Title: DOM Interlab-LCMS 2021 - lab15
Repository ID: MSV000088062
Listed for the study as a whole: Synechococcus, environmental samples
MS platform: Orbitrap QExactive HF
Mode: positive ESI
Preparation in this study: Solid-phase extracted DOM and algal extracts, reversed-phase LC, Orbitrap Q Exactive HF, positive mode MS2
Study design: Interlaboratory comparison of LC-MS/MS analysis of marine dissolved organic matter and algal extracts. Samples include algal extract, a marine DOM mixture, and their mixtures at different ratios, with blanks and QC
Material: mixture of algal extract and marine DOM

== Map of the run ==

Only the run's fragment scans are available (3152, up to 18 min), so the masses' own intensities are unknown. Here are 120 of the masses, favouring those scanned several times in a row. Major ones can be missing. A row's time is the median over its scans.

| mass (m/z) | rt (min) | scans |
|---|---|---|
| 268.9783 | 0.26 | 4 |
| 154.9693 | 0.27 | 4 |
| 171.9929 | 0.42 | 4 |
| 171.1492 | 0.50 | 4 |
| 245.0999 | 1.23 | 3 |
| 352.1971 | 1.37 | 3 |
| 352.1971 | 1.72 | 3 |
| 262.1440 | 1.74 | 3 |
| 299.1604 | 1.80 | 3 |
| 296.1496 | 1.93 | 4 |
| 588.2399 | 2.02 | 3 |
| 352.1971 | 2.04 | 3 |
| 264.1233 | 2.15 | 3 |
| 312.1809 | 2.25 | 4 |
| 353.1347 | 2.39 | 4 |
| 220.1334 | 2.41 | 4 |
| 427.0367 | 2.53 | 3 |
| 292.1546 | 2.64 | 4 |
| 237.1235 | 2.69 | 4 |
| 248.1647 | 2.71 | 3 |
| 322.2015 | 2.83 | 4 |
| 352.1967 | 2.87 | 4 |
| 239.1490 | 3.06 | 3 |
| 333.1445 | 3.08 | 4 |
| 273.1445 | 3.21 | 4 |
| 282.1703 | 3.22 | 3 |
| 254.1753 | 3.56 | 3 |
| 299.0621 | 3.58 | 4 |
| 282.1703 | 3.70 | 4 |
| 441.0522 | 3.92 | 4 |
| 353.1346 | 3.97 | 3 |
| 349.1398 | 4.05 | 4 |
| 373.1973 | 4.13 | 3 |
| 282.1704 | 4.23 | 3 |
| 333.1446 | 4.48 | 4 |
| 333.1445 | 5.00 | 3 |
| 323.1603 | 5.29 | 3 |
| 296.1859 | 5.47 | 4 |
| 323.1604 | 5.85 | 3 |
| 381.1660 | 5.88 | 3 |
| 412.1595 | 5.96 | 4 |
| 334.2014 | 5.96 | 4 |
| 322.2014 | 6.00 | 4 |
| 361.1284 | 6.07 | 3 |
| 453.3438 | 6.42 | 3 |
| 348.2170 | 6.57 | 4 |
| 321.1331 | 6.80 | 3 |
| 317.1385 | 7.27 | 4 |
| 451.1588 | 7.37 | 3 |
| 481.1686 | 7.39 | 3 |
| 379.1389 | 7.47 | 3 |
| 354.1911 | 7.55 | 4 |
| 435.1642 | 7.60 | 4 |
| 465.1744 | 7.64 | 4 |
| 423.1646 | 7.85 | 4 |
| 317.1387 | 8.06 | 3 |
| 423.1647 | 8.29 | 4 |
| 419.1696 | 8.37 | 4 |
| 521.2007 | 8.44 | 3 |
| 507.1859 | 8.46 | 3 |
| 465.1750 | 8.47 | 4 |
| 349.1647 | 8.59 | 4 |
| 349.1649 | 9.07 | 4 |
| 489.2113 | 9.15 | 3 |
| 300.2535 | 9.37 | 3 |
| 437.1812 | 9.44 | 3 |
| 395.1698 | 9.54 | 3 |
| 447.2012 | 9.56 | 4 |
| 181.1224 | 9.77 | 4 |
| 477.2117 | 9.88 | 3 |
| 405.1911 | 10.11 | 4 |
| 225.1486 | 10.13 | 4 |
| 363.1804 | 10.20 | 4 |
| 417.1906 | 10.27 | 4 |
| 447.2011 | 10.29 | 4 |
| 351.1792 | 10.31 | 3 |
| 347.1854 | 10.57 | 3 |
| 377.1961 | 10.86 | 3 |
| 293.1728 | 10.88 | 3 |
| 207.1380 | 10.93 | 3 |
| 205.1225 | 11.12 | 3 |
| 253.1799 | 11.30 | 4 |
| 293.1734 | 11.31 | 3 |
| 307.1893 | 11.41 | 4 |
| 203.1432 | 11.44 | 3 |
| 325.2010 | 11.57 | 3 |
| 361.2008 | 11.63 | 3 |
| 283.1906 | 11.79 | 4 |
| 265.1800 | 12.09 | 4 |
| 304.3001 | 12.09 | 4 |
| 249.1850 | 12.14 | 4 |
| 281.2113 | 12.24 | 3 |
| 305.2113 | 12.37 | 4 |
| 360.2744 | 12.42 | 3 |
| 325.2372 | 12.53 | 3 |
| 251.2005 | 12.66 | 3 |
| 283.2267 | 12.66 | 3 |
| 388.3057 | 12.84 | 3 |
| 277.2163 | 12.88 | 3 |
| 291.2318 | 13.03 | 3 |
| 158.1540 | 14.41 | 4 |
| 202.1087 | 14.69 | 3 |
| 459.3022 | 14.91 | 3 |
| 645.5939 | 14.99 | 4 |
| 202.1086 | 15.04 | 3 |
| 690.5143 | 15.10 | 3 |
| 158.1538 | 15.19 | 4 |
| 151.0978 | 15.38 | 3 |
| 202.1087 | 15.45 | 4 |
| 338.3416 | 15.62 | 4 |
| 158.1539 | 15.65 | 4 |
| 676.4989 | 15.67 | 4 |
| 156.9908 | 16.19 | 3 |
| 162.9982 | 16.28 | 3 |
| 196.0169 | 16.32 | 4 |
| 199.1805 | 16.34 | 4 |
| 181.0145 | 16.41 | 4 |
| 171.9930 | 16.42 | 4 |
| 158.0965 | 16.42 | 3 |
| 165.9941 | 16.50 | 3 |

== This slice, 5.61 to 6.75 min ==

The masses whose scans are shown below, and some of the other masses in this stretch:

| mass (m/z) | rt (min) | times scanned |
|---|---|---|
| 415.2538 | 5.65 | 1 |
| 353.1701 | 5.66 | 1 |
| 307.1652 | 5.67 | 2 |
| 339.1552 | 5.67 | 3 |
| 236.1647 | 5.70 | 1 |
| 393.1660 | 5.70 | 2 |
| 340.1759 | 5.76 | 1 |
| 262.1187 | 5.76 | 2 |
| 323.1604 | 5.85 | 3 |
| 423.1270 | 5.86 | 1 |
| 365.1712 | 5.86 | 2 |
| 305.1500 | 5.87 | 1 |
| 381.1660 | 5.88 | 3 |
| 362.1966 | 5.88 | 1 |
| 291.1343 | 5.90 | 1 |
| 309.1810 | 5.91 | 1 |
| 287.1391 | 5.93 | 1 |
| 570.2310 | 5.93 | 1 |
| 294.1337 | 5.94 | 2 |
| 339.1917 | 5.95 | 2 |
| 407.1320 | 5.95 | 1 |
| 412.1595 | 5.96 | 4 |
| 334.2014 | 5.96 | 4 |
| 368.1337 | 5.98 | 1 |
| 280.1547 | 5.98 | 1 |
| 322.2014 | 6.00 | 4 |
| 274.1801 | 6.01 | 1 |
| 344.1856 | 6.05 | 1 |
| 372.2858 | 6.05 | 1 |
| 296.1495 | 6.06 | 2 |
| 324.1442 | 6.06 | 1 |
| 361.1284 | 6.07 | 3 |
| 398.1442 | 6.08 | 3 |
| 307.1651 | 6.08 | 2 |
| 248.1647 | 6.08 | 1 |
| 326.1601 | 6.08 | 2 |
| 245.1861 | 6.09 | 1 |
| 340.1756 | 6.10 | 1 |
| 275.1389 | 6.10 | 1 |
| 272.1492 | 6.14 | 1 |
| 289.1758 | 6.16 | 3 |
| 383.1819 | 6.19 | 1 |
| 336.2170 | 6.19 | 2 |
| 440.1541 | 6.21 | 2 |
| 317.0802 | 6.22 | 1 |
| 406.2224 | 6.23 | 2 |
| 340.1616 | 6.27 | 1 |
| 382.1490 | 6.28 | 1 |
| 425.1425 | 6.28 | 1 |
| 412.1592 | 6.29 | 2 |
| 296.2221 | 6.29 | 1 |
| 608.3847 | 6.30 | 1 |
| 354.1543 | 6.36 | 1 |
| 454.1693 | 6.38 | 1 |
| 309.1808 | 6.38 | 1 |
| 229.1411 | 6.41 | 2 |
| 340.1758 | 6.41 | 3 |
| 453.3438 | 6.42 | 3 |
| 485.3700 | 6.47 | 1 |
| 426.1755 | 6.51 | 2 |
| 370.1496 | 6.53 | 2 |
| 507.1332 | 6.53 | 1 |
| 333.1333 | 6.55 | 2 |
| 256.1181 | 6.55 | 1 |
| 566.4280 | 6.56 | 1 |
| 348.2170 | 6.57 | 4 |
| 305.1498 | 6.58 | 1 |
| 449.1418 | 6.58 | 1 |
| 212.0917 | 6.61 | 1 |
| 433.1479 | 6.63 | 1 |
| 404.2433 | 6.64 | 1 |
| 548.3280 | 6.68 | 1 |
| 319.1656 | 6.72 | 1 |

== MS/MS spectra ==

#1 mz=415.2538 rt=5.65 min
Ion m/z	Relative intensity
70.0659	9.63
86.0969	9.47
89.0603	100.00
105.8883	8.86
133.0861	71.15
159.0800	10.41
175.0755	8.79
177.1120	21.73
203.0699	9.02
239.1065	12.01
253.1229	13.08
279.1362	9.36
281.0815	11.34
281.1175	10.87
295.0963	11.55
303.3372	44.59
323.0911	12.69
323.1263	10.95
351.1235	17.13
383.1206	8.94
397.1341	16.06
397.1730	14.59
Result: [M+H]+ of C18H38O10; best candidate, uncertain: Nonaethylene glycol, OCCOCCOCCOCCOCCOCCOCCOCCOCCO.
Peak formulas, by exact mass: 89.0603 C4H9O2+; 133.0861 C6H13O3+; 159.0800 C11H11O+; 175.0755 C11H11O2+; 177.1120 C8H17O4+; 203.0699 C12H11O3+
Possible structures for C18H38O10 [M+H]+ (probability): Nonaethylene glycol, OCCOCCOCCOCCOCCOCCOCCOCCOCCO, p=54%; not listed, p=46%

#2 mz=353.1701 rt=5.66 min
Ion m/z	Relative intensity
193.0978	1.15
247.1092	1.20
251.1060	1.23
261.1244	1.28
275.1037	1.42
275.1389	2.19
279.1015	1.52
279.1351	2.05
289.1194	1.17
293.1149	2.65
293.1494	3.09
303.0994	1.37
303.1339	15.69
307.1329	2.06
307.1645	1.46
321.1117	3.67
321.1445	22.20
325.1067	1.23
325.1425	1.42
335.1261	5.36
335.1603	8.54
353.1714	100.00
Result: Best ion formula, uncertain: C17H25N2O6+. This ion alone may not settle the call.
Peak formulas, by exact mass: 193.0978 C10H13N2O2+; 247.1092 C13H15N2O3+; 261.1244 C14H17N2O3+ (C3H8O3 lost); 275.1037 C14H15N2O4+; 275.1389 C15H19N2O3+ (C2H6O3 lost); 279.1351 C14H19N2O4+ (C3H6O2 lost); 289.1194 C15H17N2O4+; 293.1494 C15H21N2O4+ (C2H4O2 lost); 303.1339 C16H19N2O4+; 321.1445 C16H21N2O5+ (CH4O lost); 335.1603 C17H23N2O5+ (H2O lost); 353.1714 C17H25N2O6+ (precursor)

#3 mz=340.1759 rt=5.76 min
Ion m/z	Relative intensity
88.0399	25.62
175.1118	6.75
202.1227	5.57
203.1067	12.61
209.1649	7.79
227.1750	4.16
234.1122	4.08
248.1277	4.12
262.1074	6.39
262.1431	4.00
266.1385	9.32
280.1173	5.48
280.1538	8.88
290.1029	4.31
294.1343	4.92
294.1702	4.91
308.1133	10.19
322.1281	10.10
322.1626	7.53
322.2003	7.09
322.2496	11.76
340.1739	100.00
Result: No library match. No confident formula. Mass differences fit CH2O2 to 294.1702, C2H6O to 294.1343. Fragments with one fitting formula: 88.0399 C3H6NO2+.

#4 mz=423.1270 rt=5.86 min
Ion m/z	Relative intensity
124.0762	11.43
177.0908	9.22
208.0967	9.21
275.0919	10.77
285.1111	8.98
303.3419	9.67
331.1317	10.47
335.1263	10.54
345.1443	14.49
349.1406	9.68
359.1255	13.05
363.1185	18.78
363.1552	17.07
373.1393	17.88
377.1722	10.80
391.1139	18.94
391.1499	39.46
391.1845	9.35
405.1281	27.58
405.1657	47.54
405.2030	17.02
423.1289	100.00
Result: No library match. No confident formula. Fragments with one fitting formula: 124.0762 C7H10NO+.

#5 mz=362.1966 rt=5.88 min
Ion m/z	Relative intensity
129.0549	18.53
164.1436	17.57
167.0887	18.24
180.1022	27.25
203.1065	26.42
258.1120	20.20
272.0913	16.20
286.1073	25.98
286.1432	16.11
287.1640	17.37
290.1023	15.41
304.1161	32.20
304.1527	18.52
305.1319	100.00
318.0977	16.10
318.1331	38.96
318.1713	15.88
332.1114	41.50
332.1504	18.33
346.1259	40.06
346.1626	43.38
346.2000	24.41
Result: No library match. No confident formula. Fragments with one fitting formula: 164.1436 C11H18N+, 129.0549 C6H9O3+.

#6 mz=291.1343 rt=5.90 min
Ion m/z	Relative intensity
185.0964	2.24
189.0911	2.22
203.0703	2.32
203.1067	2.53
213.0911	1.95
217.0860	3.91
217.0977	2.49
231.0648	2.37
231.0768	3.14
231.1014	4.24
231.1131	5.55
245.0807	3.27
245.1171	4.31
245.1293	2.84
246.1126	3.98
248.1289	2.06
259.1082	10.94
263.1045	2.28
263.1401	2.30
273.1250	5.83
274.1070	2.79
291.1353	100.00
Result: C15H19N2O4+; most likely C15H18N2O4 as [M+H]+. No structure assigned.
Peak formulas, by exact mass: 185.0964 C13H13O+; 189.0911 C12H13O2+; 203.0703 C12H11O3+ (C3H8N2O lost); 203.1067 C13H15O2+ (C2H4N2O2 lost); 213.0911 C14H13O2+ (CH6N2O2 lost); 217.0860 C13H13O3+ (C2H6N2O lost); 217.0977 C12H13N2O2+ (C3H6O2 lost); 231.0648 C13H11O4+ (C2H8N2 lost); 231.0768 C12H11N2O3+ (C3H8O lost); 231.1014 C14H15O3+ (CH4N2O lost); 231.1131 C13H15N2O2+ (C2H4O2 lost); 245.0807 C14H13O4+ (CH6N2 lost); 245.1293 C14H17N2O2+ (CH2O2 lost); 246.1126 C14H16NO3+ (CH3NO lost); 248.1289 C14H18NO3+ (HNCO lost); 259.1082 C14H15N2O3+ (CH4O lost); 263.1401 C14H19N2O3+ (CO lost); 291.1353 C15H19N2O4+ (precursor)

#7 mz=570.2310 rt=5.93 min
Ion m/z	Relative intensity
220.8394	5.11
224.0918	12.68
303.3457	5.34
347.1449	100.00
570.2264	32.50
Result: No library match. No confident formula.

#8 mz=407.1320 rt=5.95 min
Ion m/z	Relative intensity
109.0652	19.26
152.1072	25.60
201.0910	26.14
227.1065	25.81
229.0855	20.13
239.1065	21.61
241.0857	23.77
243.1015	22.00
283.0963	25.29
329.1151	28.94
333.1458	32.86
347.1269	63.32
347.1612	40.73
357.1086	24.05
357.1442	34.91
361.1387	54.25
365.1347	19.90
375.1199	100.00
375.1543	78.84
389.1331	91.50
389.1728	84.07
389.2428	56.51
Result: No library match. No confident formula. Fragments with one fitting formula: 152.1072 C9H14NO+, 109.0652 C7H9O+.

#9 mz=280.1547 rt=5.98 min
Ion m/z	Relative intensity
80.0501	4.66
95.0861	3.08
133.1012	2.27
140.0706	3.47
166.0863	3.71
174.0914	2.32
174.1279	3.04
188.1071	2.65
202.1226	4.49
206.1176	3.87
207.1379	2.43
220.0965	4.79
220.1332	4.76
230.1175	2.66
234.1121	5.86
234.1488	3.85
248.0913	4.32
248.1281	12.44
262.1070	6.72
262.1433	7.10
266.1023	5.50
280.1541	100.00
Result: Ion formula C15H22NO4+; adduct and structure open.
Peak formulas, by exact mass: 80.0501 C5H6N+; 95.0861 C7H11+; 133.1012 C10H13+; 140.0706 C7H10NO2+; 166.0863 C9H12NO2+; 174.0914 C11H12NO+; 174.1279 C12H16N+; 188.1071 C12H14NO+ (C3H8O3 lost); 202.1226 C13H16NO+ (C2H6O3 lost); 206.1176 C12H16NO2+ (C3H6O2 lost); 207.1379 C13H19O2+ (C2H3NO2 lost); 220.0965 C12H14NO3+ (C3H8O lost); 220.1332 C13H18NO2+ (C2H4O2 lost); 230.1175 C14H16NO2+; 234.1121 C13H16NO3+ (C2H6O lost); 234.1488 C14H20NO2+ (CH2O2 lost); 248.1281 C14H18NO3+ (CH4O lost); 280.1541 C15H22NO4+ (precursor)

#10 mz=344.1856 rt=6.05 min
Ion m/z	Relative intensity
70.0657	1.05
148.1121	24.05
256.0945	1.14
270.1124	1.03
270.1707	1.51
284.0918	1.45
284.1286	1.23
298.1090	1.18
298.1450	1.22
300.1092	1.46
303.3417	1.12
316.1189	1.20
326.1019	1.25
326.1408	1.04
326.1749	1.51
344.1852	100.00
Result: Ion formula C20H26NO4+; adduct and structure open.
Peak formulas, by exact mass: 70.0657 C4H8N+; 148.1121 C10H14N+; 270.1124 C16H16NO3+ (C4H10O lost); 284.1286 C17H18NO3+ (C3H8O lost); 298.1450 C18H20NO3+ (C2H6O lost); 326.1749 C20H24NO3+ (H2O lost); 344.1852 C20H26NO4+ (precursor)

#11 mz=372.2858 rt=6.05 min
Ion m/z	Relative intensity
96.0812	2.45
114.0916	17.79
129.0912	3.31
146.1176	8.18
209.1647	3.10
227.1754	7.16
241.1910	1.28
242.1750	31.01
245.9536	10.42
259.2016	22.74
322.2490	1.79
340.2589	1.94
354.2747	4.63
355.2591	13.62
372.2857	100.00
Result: C19H38N3O4+; most likely C19H37N3O4 as [M+H]+. No structure assigned.
Peak formulas, by exact mass: 96.0812 C6H10N+; 114.0916 C6H12NO+; 129.0912 C7H13O2+; 146.1176 C7H16NO2+; 209.1647 C12H21N2O+; 227.1754 C12H23N2O2+; 241.1910 C13H25N2O2+; 242.1750 C13H24NO3+; 259.2016 C13H27N2O3+; 322.2490 C18H32N3O2+; 355.2591 C19H35N2O4+ (NH3 lost); 372.2857 C19H38N3O4+ (precursor)
Possible structures for C19H37N3O4 [M+H]+ (probability): COC(=O)CCCCCNC(=O)CCCCCNC(=O)CCCCCN (in silico), p=21%; not listed, p=79%

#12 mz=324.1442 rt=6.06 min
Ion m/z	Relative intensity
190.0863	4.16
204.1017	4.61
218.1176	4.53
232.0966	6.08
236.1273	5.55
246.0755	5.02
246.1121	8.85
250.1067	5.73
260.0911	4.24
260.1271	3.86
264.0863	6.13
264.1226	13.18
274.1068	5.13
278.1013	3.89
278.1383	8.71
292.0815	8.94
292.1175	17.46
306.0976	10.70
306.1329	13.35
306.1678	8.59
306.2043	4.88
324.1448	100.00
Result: C16H22NO6+; most likely C16H21NO6 as [M+H]+. No structure assigned.

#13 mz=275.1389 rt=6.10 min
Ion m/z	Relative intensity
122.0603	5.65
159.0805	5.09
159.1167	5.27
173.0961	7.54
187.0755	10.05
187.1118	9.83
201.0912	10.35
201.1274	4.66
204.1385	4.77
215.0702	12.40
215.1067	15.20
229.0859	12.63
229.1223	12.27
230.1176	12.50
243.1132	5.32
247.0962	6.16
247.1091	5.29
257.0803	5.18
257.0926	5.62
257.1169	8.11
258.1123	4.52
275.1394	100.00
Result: Best ion formula, uncertain: C15H19N2O3+.
Peak formulas, by exact mass: 122.0603 C7H8NO+; 159.0805 C11H11O+; 159.1167 C12H15+; 173.0961 C12H13O+; 187.0755 C12H11O2+ (C3H8N2O lost); 187.1118 C13H15O+ (C2H4N2O2 lost); 201.0912 C13H13O2+ (C2H6N2O lost); 201.1274 C14H17O+ (CH2N2O2 lost); 204.1385 C13H18NO+ (C2HNO2 lost); 215.0702 C13H11O3+ (C2H8N2 lost); 215.1067 C14H15O2+ (CH4N2O lost); 229.0859 C14H13O3+ (CH6N2 lost); 230.1176 C14H16NO2+ (CH3NO lost); 243.1132 C14H15N2O2+ (CH4O lost); 247.1091 C13H15N2O3+ (C2H4 lost); 258.1123 C15H16NO3+ (NH3 lost); 275.1394 C15H19N2O3+ (precursor)

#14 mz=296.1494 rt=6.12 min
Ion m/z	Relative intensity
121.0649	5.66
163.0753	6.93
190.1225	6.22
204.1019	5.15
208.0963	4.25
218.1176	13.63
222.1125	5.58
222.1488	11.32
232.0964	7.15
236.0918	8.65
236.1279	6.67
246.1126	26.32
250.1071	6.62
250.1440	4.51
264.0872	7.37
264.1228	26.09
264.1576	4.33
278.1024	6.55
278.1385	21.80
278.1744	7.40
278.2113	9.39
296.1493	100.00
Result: C15H22NO5+; most likely C15H21NO5 as [M+H]+. No structure assigned.
Peak formulas, by exact mass: 121.0649 C8H9O+; 163.0753 C10H11O2+; 190.1225 C12H16NO+; 204.1019 C12H14NO2+ (C3H8O3 lost); 218.1176 C13H16NO2+ (C2H6O3 lost); 222.1125 C12H16NO3+ (C3H6O2 lost); 222.1488 C13H20NO2+ (C2H2O3 lost); 236.0918 C12H14NO4+ (C3H8O lost); 236.1279 C13H18NO3+ (C2H4O2 lost); 246.1126 C14H16NO3+; 250.1071 C13H16NO4+ (C2H6O lost); 250.1440 C14H20NO3+ (CH2O2 lost); 264.1228 C14H18NO4+ (CH4O lost); 278.1385 C15H20NO4+ (H2O lost); 296.1493 C15H22NO5+ (precursor)

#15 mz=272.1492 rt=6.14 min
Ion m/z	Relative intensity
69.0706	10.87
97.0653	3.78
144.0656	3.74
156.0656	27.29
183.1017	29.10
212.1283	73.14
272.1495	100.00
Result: Best ion formula, uncertain: C13H22NO5+. Class: Carboxylic acids and derivatives.
Peak formulas, by exact mass: 69.0706 C5H9+; 97.0653 C6H9O+; 144.0656 C6H10NO3+; 156.0656 C7H10NO3+; 183.1017 C10H15O3+ (C3H7NO2 lost); 212.1283 C11H18NO3+ (C2H4O2 lost); 272.1495 C13H22NO5+ (precursor)

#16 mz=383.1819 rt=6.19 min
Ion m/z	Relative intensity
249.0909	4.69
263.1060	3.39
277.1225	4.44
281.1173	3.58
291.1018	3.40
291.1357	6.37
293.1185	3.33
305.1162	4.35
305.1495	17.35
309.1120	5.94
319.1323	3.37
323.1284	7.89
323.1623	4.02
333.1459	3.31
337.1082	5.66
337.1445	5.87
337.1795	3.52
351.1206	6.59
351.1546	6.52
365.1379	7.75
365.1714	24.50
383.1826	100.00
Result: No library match. No confident formula. Mass differences fit H2O to 365.1714, C2H4O2 to 323.1623.

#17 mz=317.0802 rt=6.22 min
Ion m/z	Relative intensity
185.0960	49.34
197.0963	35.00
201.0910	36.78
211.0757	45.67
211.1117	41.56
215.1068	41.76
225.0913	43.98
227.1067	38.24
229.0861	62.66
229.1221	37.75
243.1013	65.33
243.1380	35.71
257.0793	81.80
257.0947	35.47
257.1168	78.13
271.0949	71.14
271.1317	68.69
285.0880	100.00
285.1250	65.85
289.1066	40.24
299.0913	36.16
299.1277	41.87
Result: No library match. No confident formula.

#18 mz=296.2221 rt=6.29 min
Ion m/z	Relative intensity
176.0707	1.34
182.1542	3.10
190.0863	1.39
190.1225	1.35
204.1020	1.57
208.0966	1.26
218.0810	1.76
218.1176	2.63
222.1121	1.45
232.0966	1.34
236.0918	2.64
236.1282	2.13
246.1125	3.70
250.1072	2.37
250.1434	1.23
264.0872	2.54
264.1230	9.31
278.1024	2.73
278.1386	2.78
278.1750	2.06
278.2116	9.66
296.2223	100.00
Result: Ion formula C17H30NO3+; adduct and structure open.

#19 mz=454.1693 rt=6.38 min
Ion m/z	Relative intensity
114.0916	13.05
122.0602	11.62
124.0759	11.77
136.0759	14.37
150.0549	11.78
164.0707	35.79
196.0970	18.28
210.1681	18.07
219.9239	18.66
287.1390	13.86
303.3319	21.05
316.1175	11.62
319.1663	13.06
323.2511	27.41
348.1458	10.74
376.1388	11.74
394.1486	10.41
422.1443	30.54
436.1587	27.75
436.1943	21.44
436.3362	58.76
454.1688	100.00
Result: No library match. No confident formula. Mass differences fit H2O to 436.1587, CH4O to 422.1443, C2H4O2 to 394.1486. Fragments with one fitting formula: 150.0549 C8H8NO2+, 136.0759 C8H10NO+, 124.0759 C7H10NO+, 122.0602 C7H8NO+, 114.0916 C6H12NO+. Possible markers: 136.0759 (tyrosine immonium).

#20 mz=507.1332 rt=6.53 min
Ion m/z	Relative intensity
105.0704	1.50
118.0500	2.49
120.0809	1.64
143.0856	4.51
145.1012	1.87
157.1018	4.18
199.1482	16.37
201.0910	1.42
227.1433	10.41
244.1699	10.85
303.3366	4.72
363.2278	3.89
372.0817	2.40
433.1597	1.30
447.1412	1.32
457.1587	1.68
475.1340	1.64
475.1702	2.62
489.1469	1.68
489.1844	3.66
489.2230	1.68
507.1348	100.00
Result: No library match. No confident formula. Fragments with one fitting formula: 157.1018 C12H13+, 145.1012 C11H13+, 143.0856 C11H11+, 120.0809 C8H10N+, 118.0500 C4H8NO3+, 105.0704 C8H9+.

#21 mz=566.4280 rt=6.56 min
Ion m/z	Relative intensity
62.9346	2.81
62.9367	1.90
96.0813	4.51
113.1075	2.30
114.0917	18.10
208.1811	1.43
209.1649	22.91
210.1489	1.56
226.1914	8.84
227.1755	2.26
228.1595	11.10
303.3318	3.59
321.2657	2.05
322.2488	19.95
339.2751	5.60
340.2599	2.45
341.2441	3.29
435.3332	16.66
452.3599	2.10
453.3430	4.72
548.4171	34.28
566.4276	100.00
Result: [M+H]+ of C30H55N5O5; best candidate, uncertain: O=C1CCCCCNC(=O)CCCCCNC(=O)CCCCCNC(=O)CCCCCNC(=O)CCCCCN1.
Peak formulas, by exact mass: 96.0813 C6H10N+; 113.1075 C6H13N2+; 114.0917 C6H12NO+; 208.1811 C12H22N3+; 209.1649 C12H21N2O+; 210.1489 C12H20NO2+; 226.1914 C12H24N3O+; 227.1755 C12H23N2O2+; 228.1595 C12H22NO3+; 321.2657 C18H33N4O+; 322.2488 C18H32N3O2+; 340.2599 C18H34N3O3+; 341.2441 C18H33N2O4+; 435.3332 C24H43N4O3+; 452.3599 C24H46N5O3+; 548.4171 C30H54N5O4+ (H2O lost); 566.4276 C30H56N5O5+ (precursor)
Possible structures for C30H55N5O5 [M+H]+ (probability): O=C1CCCCCNC(=O)CCCCCNC(=O)CCCCCNC(=O)CCCCCNC(=O)CCCCCN1, p=58%; not listed, p=42%

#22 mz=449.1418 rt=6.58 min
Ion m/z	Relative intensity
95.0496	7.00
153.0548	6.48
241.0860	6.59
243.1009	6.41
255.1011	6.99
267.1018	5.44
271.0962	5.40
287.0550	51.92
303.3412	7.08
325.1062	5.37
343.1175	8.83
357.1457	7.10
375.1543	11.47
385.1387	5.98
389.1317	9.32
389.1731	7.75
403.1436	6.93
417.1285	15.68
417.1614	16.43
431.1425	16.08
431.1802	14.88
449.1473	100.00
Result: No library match. No confident formula. Fragments with one fitting formula: 153.0548 C8H9O3+, 95.0496 C6H7O+.

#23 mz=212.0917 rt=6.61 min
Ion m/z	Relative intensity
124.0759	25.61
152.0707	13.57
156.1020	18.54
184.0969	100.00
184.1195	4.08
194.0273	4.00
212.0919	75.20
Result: Ion formula C10H14NO4+; adduct and structure open.
Peak formulas, by exact mass: 124.0759 C7H10NO+ (C3H4O3 lost); 152.0707 C8H10NO2+ (C2H4O2 lost); 156.1020 C8H14NO2+ (C2O2 lost); 184.0969 C9H14NO3+ (CO lost); 212.0919 C10H14NO4+ (precursor)

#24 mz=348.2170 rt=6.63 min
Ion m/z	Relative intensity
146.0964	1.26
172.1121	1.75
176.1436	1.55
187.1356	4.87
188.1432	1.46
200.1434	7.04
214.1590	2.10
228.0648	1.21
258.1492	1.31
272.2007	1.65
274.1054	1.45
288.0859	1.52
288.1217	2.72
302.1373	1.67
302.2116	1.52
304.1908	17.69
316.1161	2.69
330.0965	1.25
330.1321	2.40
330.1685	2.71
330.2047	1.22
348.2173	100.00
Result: Ion formula C20H30NO4+; adduct and structure open.
Peak formulas, by exact mass: 146.0964 C10H12N+; 172.1121 C12H14N+; 176.1436 C12H18N+; 187.1356 C13H17N+•; 188.1432 C13H18N+; 200.1434 C14H18N+; 214.1590 C15H20N+; 258.1492 C16H20NO2+ (C4H10O2 lost); 272.2007 C18H26NO+ (C2H4O3 lost); 302.2116 C19H28NO2+ (CH2O2 lost); 304.1908 C18H26NO3+ (C2H4O lost); 348.2173 C20H30NO4+ (precursor)

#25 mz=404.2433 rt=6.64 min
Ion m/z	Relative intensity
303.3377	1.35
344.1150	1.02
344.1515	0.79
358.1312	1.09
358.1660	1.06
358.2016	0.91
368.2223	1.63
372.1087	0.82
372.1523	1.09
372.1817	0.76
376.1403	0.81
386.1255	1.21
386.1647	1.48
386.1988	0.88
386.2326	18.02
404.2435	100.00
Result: C23H34NO5+; most likely C23H33NO5 as [M+H]+. No structure assigned.
Peak formulas, by exact mass: 358.2016 C21H28NO4+ (C2H6O lost); 368.2223 C23H30NO3+ (2 H2O lost); 386.2326 C23H32NO4+ (H2O lost); 404.2435 C23H34NO5+ (precursor)

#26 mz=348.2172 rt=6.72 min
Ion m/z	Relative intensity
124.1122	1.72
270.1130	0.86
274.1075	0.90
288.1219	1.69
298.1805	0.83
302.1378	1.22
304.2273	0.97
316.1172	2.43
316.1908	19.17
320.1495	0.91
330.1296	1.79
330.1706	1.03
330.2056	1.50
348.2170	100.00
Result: Ion formula C20H30NO4+; adduct and structure open.
Peak formulas, by exact mass: 124.1122 C8H14N+; 298.1805 C19H24NO2+; 304.2273 C19H30NO2+ (CO2 lost); 316.1908 C19H26NO3+ (CH4O lost); 348.2170 C20H30NO4+ (precursor)

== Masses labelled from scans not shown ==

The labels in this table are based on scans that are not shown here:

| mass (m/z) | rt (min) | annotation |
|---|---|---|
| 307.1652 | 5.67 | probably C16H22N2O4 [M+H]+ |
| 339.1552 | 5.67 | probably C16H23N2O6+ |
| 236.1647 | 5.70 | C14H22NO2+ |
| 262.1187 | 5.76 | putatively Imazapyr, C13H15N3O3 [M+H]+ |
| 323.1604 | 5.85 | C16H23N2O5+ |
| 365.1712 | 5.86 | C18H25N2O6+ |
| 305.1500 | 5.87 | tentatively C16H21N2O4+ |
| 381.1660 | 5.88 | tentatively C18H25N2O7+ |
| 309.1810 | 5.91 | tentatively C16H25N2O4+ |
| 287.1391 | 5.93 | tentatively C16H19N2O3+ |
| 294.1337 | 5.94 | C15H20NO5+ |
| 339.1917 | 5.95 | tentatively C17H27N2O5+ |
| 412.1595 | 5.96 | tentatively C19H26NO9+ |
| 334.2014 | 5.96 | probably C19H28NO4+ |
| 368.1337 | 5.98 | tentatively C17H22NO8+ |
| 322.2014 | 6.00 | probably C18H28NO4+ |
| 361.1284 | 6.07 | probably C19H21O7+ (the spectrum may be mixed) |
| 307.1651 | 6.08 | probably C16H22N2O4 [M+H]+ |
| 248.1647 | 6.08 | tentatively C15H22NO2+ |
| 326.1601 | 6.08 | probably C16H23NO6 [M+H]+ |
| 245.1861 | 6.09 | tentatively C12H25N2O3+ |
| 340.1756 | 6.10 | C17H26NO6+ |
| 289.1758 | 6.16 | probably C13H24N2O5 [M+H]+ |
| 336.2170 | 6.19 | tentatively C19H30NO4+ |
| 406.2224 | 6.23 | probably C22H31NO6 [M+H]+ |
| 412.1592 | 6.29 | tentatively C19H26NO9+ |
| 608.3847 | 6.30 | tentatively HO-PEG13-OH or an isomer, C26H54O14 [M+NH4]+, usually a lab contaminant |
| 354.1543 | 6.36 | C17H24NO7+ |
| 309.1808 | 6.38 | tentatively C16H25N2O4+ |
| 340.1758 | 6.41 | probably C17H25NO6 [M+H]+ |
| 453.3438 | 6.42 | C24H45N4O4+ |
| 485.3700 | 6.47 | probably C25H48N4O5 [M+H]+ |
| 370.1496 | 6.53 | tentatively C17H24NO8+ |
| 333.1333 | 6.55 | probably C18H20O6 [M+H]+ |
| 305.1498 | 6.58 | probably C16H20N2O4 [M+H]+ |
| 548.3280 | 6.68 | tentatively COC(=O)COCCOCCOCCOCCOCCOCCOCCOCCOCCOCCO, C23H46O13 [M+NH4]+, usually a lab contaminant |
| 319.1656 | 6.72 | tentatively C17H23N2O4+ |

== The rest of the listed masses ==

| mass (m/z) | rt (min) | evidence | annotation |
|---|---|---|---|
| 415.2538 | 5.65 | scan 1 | tentatively Nonaethylene glycol, C18H38O10 [M+H]+, usually a lab contaminant |
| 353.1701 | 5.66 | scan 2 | tentatively C17H25N2O6+ |
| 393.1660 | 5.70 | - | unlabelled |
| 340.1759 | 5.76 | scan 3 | unlabelled |
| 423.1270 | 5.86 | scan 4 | unlabelled |
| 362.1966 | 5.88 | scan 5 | unlabelled |
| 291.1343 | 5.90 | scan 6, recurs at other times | probably C15H18N2O4 [M+H]+ (perhaps background, or a peak's tail) |
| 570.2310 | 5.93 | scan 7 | unlabelled |
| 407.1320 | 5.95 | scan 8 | unlabelled |
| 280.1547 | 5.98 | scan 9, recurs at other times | C15H22NO4+ (perhaps background, or a peak's tail) |
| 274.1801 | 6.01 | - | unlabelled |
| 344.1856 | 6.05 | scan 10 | C20H26NO4+ |
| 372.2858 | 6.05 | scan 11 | probably C19H37N3O4 [M+H]+ |
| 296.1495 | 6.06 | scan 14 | probably C15H21NO5 [M+H]+ |
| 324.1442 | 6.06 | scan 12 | probably C16H21NO6 [M+H]+ |
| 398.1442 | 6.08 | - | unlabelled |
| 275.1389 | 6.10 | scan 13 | tentatively C15H19N2O3+ |
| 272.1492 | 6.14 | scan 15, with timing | probably [M+H-NH3]+ of the molecule that gives 289.1758 (C13H24N2O5) |
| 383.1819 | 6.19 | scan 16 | unlabelled |
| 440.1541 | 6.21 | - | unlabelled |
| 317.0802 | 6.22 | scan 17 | unlabelled |
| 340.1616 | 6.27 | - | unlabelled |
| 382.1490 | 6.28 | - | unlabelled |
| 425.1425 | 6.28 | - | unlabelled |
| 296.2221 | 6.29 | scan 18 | probably C17H30NO3+ |
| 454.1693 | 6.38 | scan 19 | unlabelled |
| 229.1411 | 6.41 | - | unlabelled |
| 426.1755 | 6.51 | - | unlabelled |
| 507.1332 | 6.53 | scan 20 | unlabelled |
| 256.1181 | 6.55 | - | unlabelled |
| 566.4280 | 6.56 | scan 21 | tentatively O=C1CCCCCNC(=O)CCCCCNC(=O)CCCCCNC(=O)CCCCCNC(=O)CCCCCN1, C30H55N5O5 [M+H]+, usually a lab contaminant |
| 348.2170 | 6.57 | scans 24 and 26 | C20H30NO4+ |
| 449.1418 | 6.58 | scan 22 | unlabelled |
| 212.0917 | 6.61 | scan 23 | C10H14NO4+ |
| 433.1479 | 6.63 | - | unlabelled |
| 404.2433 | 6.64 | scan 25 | probably C23H33NO5 [M+H]+ |

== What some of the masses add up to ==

- At 6.16 min, 2 masses probably come from one molecule, C13H24N2O5: 289.1758 [M+H]+ and 272.1492 [M+H-NH3]+.